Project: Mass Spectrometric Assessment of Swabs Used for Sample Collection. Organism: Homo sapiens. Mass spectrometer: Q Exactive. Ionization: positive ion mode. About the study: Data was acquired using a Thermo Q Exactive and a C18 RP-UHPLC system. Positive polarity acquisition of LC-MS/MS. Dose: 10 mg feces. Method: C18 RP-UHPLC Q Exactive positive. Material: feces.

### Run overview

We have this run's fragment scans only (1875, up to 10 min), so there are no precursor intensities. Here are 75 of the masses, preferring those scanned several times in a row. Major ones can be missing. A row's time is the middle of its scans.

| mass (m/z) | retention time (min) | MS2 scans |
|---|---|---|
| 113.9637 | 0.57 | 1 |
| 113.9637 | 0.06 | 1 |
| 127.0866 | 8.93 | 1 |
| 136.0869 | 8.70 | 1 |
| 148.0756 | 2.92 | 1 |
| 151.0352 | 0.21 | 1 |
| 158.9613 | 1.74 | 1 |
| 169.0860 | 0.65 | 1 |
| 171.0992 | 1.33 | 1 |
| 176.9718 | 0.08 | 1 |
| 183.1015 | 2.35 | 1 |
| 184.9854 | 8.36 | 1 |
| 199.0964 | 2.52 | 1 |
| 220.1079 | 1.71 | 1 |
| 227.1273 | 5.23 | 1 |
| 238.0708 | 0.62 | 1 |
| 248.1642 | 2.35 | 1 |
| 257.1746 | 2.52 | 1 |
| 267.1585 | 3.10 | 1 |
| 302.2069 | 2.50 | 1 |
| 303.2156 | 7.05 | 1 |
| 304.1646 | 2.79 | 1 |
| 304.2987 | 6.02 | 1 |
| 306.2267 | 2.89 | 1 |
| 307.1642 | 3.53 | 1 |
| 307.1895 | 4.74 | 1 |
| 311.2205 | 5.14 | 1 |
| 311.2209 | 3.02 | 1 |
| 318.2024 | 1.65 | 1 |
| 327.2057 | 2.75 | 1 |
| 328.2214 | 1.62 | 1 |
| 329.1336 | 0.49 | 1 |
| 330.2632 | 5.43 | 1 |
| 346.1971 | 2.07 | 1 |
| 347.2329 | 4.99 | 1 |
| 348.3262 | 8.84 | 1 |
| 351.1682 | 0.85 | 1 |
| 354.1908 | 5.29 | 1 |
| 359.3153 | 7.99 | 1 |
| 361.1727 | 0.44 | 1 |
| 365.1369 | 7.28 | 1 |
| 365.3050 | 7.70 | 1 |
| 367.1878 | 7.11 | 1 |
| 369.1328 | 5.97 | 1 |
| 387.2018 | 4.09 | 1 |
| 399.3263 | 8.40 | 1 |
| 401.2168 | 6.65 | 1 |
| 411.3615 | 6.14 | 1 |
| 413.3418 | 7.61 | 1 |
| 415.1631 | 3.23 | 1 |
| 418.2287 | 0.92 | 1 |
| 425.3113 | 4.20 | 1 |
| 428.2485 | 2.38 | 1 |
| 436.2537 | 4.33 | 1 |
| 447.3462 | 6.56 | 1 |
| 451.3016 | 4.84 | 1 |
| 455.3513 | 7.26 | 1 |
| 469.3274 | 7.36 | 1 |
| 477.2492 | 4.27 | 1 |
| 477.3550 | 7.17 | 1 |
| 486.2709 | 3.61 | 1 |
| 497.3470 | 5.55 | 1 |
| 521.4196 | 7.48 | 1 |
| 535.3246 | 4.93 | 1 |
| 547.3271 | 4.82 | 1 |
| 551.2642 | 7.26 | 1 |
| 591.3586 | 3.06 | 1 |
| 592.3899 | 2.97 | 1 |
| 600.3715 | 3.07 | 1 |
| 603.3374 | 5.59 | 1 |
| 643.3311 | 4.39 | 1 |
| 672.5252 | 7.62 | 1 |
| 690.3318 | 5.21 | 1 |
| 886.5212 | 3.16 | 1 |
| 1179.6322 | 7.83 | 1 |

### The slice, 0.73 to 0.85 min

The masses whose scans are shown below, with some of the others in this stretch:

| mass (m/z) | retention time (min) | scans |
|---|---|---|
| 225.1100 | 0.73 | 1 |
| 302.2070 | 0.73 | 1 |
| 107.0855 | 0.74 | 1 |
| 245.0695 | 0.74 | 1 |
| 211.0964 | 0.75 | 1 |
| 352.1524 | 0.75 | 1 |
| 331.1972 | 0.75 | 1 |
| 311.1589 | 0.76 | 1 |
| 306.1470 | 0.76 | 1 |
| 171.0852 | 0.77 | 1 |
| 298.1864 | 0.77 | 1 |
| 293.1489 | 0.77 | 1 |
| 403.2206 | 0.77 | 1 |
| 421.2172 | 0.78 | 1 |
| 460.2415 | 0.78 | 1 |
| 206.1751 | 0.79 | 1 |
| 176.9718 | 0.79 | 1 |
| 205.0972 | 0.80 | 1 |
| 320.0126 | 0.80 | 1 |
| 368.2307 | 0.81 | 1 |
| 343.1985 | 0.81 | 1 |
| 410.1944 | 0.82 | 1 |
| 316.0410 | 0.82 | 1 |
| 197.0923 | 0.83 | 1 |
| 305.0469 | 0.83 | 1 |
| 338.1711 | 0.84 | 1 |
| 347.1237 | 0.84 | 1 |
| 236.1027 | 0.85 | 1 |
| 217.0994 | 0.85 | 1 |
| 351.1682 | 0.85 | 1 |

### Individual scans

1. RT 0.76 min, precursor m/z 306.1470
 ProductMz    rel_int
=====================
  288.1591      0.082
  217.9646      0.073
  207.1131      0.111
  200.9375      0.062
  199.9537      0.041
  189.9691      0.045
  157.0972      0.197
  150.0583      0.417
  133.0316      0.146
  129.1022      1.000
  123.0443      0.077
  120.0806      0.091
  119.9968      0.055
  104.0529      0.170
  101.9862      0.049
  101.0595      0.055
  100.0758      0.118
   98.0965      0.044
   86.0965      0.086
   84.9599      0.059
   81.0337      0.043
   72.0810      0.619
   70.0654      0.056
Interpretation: Ion C12H24N3O4S+, likely [M+H]+ of C12H23N3O4S; structure open. Class: Carboxylic acids and derivatives.
Chance of each structure for C12H23N3O4S [M+H]+:
  Val-Gly-Met, CSCCC(NC(=O)CNC(=O)C(N)C(C)C)C(=O)O: 23%
  Gly-Val-Met, CSCCC(NC(=O)C(NC(=O)CN)C(C)C)C(=O)O: 10%
  something else: 67%
Annotated peaks:
  207.1131 C11H15N2O2+
  157.0972 C7H13N2O2+
  150.0583 C5H12NO2S+
  133.0316 C5H9O2S+
  129.1022 C6H13N2O+
  123.0443 C7H7O2+
  120.0806 C8H10N+
  104.0529 C4H10NS+
  101.0595 C5H9O2+
  100.0758 C5H10NO+
  98.0965 C6H12N+
  86.0965 C5H12N+
  81.0337 C5H5O+
  72.0810 C4H10N+
  70.0654 C4H8N+

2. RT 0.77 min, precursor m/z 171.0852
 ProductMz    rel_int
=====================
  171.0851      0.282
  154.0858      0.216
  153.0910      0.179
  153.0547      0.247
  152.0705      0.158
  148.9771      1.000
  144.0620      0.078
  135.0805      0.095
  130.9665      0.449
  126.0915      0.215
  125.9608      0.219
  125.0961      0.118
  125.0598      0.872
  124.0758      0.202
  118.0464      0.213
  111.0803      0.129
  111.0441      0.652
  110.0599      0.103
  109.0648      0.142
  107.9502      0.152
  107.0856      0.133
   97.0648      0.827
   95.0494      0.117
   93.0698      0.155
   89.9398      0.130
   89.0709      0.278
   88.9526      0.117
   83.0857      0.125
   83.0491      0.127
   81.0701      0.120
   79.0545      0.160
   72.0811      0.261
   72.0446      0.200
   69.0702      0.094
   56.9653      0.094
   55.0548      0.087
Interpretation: Low-mass fragments fit 107.0856 C8H11+, 95.0494 C6H7O+, 93.0698 C7H9+, 89.0709 C3H9N2O+, 83.0857 C6H11+, 81.0701 C6H9+, 79.0545 C6H7+, 72.0446 C3H6NO+, 69.0702 C5H9+, 55.0548 C4H7+.

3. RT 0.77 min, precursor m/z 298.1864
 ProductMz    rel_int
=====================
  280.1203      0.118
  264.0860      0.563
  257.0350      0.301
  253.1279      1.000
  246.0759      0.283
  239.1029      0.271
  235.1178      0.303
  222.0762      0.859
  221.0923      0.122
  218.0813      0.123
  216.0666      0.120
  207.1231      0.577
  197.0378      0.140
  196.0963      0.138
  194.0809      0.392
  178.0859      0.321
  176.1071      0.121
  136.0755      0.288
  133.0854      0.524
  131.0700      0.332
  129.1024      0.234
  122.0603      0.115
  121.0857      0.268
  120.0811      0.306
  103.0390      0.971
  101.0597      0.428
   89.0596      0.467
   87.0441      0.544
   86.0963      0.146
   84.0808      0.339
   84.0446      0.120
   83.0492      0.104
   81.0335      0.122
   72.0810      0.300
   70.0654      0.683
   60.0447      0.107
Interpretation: Best ion formula, uncertain: C12H28NO7+. A better scan would help confirm this.
Annotated peaks:
  253.1279 C10H21O7+ loss of C2H7N
  235.1178 C10H19O6+
  207.1231 C9H19O5+ loss of C3H9NO2
  196.0963 C10H14NO3+
  133.0854 C6H13O3+
  131.0700 C6H11O3+
  121.0857 C5H13O3+
  103.0390 C4H7O3+
  101.0597 C5H9O2+
  89.0596 C4H9O2+
  87.0441 C4H7O2+
  83.0492 C5H7O+
  81.0335 C5H5O+

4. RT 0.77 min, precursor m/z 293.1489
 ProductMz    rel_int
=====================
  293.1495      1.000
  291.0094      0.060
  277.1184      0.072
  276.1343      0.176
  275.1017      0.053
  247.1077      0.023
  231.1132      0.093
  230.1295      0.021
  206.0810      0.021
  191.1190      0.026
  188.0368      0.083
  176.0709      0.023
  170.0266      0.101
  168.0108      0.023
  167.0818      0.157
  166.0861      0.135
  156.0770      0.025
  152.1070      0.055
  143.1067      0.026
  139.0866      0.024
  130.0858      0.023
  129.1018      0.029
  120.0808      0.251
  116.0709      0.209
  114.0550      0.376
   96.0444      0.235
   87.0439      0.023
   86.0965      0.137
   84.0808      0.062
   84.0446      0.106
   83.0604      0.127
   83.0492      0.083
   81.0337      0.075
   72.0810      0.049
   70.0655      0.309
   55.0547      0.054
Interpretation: Best ion formula, uncertain: C15H21N2O4+. This spectrum alone may not be enough to confirm it.
Annotated peaks:
  293.1495 C15H21N2O4+ precursor
  277.1184 C14H17N2O4+ loss of CH4
  247.1077 C13H15N2O3+ loss of C2H6O
  231.1132 C13H15N2O2+ loss of C2H6O2
  206.0810 C11H12NO3+ loss of C4H9NO
  191.1190 C11H15N2O+
  176.0709 C10H10NO2+
  167.0818 C8H11N2O2+
  166.0861 C9H12NO2+
  152.1070 C9H14NO+
  143.1067 C8H15O2+
  139.0866 C7H11N2O+
  130.0858 C6H12NO2+
  129.1018 C6H13N2O+
  120.0808 C8H10N+
  116.0709 C5H10NO2+
  114.0550 C5H8NO2+
  96.0444 C5H6NO+
  87.0439 C4H7O2+
  86.0965 C5H12N+
  84.0808 C5H10N+
  84.0446 C4H6NO+
  83.0604 C4H7N2+
  83.0492 C5H7O+
  81.0337 C5H5O+
  72.0810 C4H10N+
  70.0655 C4H8N+
  55.0547 C4H7+

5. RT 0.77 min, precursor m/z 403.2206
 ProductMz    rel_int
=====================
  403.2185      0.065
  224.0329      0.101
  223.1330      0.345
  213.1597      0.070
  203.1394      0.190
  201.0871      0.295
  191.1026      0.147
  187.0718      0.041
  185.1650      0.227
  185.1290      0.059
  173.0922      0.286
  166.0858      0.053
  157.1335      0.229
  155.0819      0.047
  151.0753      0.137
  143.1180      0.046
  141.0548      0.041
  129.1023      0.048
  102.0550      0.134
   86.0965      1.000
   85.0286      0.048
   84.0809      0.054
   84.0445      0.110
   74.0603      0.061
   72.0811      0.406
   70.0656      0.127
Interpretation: Ion C17H31N4O7+, likely [M+H]+ of C17H30N4O7; structure open.
Annotated peaks:
  403.2185 C17H31N4O7+ precursor
  223.1330 C13H19O3+
  213.1597 C11H21N2O2+
  203.1394 C9H19N2O3+
  201.0871 C8H13N2O4+
  191.1026 C7H15N2O4+
  187.0718 C7H11N2O4+
  185.1650 C10H21N2O+
  185.1290 C9H17N2O2+
  173.0922 C7H13N2O3+
  166.0858 C9H12NO2+
  157.1335 C8H17N2O+
  155.0819 C7H11N2O2+
  151.0753 C9H11O2+
  143.1180 C7H15N2O+
  141.0548 C7H9O3+
  129.1023 C6H13N2O+
  102.0550 C4H8NO2+
  86.0965 C5H12N+
  85.0286 C4H5O2+
  84.0809 C5H10N+
  84.0445 C4H6NO+
  74.0603 C3H8NO+
  72.0811 C4H10N+
  70.0656 C4H8N+

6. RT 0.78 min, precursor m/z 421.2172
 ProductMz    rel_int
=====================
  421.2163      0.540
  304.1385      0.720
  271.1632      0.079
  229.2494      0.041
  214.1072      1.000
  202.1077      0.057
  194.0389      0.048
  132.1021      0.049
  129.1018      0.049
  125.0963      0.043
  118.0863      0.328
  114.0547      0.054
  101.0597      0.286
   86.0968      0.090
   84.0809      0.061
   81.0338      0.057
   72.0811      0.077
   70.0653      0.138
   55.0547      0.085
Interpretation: Low-mass fragments fit 118.0863 C5H12NO2+, 114.0547 C5H8NO2+, 86.0968 C5H12N+, 84.0809 C5H10N+, 81.0338 C5H5O+, 72.0811 C4H10N+, 70.0653 C4H8N+, 55.0547 C4H7+. Candidate ion formulas, none certain: C18H33N2O9+, score 0.41.

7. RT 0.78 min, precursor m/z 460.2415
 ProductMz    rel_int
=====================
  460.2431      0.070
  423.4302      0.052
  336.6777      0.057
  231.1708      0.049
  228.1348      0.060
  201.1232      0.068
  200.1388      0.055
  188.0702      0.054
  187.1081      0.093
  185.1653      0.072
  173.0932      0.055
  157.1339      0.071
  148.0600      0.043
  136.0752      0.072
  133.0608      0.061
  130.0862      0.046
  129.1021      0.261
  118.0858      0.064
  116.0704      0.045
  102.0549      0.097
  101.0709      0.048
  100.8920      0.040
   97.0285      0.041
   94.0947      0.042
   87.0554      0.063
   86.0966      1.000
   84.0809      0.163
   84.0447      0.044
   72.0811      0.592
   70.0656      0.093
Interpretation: Ion C19H34N5O8+, likely [M+H]+ of C19H33N5O8; structure open.
Annotated peaks:
  460.2431 C19H34N5O8+ precursor
  231.1708 C11H23N2O3+
  228.1348 C10H18N3O3+
  201.1232 C9H17N2O3+
  200.1388 C9H18N3O2+
  188.0702 C11H10NO2+
  187.1081 C8H15N2O3+
  185.1653 C10H21N2O+
  157.1339 C8H17N2O+
  148.0600 C5H10NO4+
  136.0752 C8H10NO+
  133.0608 C4H9N2O3+
  130.0862 C6H12NO2+
  129.1021 C6H13N2O+
  118.0858 C5H12NO2+
  116.0704 C5H10NO2+
  102.0549 C4H8NO2+
  101.0709 C4H9N2O+
  97.0285 C5H5O2+
  87.0554 C3H7N2O+
  86.0966 C5H12N+
  84.0809 C5H10N+
  84.0447 C4H6NO+
  72.0811 C4H10N+
  70.0656 C4H8N+

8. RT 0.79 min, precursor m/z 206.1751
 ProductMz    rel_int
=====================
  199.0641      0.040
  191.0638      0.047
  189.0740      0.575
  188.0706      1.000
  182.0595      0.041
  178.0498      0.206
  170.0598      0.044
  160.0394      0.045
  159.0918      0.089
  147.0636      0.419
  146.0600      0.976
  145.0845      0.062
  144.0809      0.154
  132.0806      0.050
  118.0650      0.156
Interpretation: The ion is C10H24NO3+. A better scan would help confirm this. Much of the strong signal is not assigned to this ion.

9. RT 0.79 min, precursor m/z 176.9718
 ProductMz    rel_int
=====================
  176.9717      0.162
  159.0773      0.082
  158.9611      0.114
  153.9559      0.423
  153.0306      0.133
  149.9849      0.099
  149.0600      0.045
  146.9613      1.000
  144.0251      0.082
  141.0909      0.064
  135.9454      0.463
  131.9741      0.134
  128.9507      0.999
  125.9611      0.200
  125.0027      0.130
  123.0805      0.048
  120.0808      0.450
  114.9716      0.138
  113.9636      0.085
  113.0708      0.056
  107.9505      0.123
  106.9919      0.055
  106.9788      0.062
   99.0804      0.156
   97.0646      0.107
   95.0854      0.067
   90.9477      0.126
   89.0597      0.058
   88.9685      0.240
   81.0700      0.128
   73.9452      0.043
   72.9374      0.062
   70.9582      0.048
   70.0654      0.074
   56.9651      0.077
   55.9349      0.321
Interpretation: Likely inorganic or metal-containing ion.

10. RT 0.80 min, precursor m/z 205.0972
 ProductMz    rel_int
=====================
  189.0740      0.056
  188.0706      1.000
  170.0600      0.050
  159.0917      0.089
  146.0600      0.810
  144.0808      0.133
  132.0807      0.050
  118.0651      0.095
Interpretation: Tryptophan, C11H12N2O2, [M+H]+, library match (level 2). SMILES NC(Cc1c[nH]c2ccccc12)C(=O)O Alternative with the same formula: O=C(O)CNCc1c[nH]c2ccccc12. Compound class: Organoheterocyclic compounds > Indoles and derivatives.
Annotated peaks:
  188.0706 C11H10NO2+ loss of NH3
  170.0600 C11H8NO+ loss of H2O + NH3
  159.0917 C10H11N2+ loss of CH2O2
  146.0600 C9H8NO+ loss of C2H5NO
  144.0808 C10H10N+ loss of CH3NO2
  132.0807 C9H10N+ loss of C2H3NO2
  118.0651 C8H8N+ loss of C3H5NO2

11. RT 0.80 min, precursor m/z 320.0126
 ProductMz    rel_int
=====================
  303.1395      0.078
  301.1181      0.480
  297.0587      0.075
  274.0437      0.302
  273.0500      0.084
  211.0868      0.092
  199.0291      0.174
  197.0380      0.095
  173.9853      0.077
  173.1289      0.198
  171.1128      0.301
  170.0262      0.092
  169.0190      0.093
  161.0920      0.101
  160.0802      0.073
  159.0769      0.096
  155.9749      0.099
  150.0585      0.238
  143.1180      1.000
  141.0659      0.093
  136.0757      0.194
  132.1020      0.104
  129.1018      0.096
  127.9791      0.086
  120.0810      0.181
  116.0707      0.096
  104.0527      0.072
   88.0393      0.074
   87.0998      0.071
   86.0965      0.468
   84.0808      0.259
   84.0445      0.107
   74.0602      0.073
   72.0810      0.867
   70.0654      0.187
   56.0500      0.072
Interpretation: Low-mass fragments fit 116.0707 C5H10NO2+, 88.0393 C3H6NO2+, 86.0965 C5H12N+, 84.0808 C5H10N+, 84.0445 C4H6NO+, 74.0602 C3H8NO+, 72.0810 C4H10N+, 70.0654 C4H8N+, 56.0500 C3H6N+.

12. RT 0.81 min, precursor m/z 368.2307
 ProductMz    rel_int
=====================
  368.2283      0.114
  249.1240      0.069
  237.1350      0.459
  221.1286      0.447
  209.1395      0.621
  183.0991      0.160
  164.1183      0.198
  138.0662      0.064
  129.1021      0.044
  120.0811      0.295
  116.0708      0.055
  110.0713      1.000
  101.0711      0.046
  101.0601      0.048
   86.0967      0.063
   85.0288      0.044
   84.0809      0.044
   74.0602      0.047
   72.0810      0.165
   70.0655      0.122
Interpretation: Ion C17H30N5O4+, likely [M+H]+ of C17H29N5O4; structure open.
Chance of each structure for C17H29N5O4 [M+H]+:
  CC(C)CC(NC(=O)C(NC(=O)C(N)Cc1cnc[nH]1)C(C)C)C(=O)O: 6%
  CCC(C)C(NC(=O)C(NC(=O)C(N)Cc1cnc[nH]1)C(C)C)C(=O)O: 5%
  something else: 89%
Annotated peaks:
  368.2283 C17H30N5O4+ precursor
  249.1240 C13H17N2O3+
  237.1350 C11H17N4O2+
  221.1286 C12H17N2O2+
  209.1395 C10H17N4O+
  164.1183 C9H14N3+
  138.0662 C6H8N3O+
  129.1021 C6H13N2O+
  120.0811 C8H10N+
  116.0708 C5H10NO2+
  110.0713 C5H8N3+
  101.0711 C4H9N2O+
  101.0601 C5H9O2+
  86.0967 C5H12N+
  85.0288 C4H5O2+
  84.0809 C5H10N+
  74.0602 C3H8NO+
  72.0810 C4H10N+
  70.0655 C4H8N+

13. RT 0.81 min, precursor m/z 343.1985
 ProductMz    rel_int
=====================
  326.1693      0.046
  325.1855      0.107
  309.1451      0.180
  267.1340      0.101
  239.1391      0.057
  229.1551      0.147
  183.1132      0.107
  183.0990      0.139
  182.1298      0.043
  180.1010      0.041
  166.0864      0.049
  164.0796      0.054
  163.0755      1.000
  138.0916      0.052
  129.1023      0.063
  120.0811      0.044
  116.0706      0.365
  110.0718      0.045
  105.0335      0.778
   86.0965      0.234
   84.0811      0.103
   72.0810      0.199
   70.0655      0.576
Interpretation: Candidate ion formulas, none certain: C15H27N4O5+, score 0.59. If right, neutral C15H26N4O5, [M+H]+. If C15H27N4O5+: fragment formulas: 326.1693 C15H24N3O5+, 325.1855 C15H25N4O4+, 267.1340 C13H19N2O4+, 239.1391 C12H19N2O3+, 229.1551 C11H21N2O3+, 183.1132 C9H15N2O2+, 180.1010 C10H14NO2+, 166.0864 C9H12NO2+, 163.0755 C10H11O2+, 138.0916 C8H12NO+, 129.1023 C6H13N2O+, 120.0811 C8H10N+, 116.0706 C5H10NO2+, 110.0718 C5H8N3+, 105.0335 C7H5O+, 86.0965 C5H12N+, 84.0811 C5H10N+, 72.0810 C4H10N+, 70.0655 C4H8N+.

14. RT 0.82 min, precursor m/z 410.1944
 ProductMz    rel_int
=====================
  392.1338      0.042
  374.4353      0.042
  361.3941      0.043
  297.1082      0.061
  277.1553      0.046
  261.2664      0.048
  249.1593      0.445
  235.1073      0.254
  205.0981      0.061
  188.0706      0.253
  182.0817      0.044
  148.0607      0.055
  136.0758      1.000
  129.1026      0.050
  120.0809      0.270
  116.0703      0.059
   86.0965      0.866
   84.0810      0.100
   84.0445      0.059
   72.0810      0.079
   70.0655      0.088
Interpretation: Low-mass fragments fit 136.0758 C8H10NO+, 129.1026 C6H13N2O+, 120.0809 C8H10N+, 116.0703 C5H10NO2+, 86.0965 C5H12N+, 84.0810 C5H10N+, 84.0445 C4H6NO+, 72.0810 C4H10N+, 70.0655 C4H8N+.

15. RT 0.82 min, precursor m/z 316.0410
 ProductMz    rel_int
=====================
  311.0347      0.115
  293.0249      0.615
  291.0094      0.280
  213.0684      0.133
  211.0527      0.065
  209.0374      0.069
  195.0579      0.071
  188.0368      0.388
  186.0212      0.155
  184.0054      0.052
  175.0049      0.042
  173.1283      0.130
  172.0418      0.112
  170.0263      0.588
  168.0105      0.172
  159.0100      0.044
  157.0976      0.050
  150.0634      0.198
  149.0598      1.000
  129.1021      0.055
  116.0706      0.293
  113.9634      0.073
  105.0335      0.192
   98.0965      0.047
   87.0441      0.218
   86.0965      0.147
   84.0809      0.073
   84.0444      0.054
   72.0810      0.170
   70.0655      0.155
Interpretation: Probably not a sample metabolite as such: iron adduct ion, FeC18H14NO+.

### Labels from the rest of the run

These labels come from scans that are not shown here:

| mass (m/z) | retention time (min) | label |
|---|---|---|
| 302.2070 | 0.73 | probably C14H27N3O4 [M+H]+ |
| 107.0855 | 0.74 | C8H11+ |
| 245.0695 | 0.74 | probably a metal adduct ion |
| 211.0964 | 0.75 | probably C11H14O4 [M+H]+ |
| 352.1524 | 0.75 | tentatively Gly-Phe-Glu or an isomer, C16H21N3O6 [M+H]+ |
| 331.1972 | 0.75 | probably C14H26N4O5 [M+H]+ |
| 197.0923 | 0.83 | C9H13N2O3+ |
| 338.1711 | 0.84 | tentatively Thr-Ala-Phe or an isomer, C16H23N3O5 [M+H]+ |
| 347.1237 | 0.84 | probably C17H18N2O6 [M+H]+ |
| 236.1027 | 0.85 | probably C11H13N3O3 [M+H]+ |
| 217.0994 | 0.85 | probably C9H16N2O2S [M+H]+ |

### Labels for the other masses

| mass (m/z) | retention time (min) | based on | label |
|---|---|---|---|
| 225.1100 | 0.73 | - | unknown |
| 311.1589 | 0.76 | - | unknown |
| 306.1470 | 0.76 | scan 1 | probably C12H23N3O4S [M+H]+ |
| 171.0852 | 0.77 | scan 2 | unknown |
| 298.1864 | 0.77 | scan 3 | tentatively C12H28NO7+ |
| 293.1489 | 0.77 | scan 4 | tentatively C15H21N2O4+ |
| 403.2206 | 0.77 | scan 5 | probably C17H30N4O7 [M+H]+ |
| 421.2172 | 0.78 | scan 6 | unknown |
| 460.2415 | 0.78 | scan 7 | probably C19H33N5O8 [M+H]+ |
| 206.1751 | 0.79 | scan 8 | probably C10H24NO3+ (the spectrum may be mixed) |
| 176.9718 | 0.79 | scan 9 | probably an inorganic or metal-containing ion |
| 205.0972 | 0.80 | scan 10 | putatively Tryptophan or an isomer, C11H12N2O2 [M+H]+ |
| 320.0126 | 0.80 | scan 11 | unknown |
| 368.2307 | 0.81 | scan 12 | probably C17H29N5O4 [M+H]+ |
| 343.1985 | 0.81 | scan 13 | unknown |
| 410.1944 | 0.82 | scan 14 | unknown |
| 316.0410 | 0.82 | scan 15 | probably an iron adduct ion |
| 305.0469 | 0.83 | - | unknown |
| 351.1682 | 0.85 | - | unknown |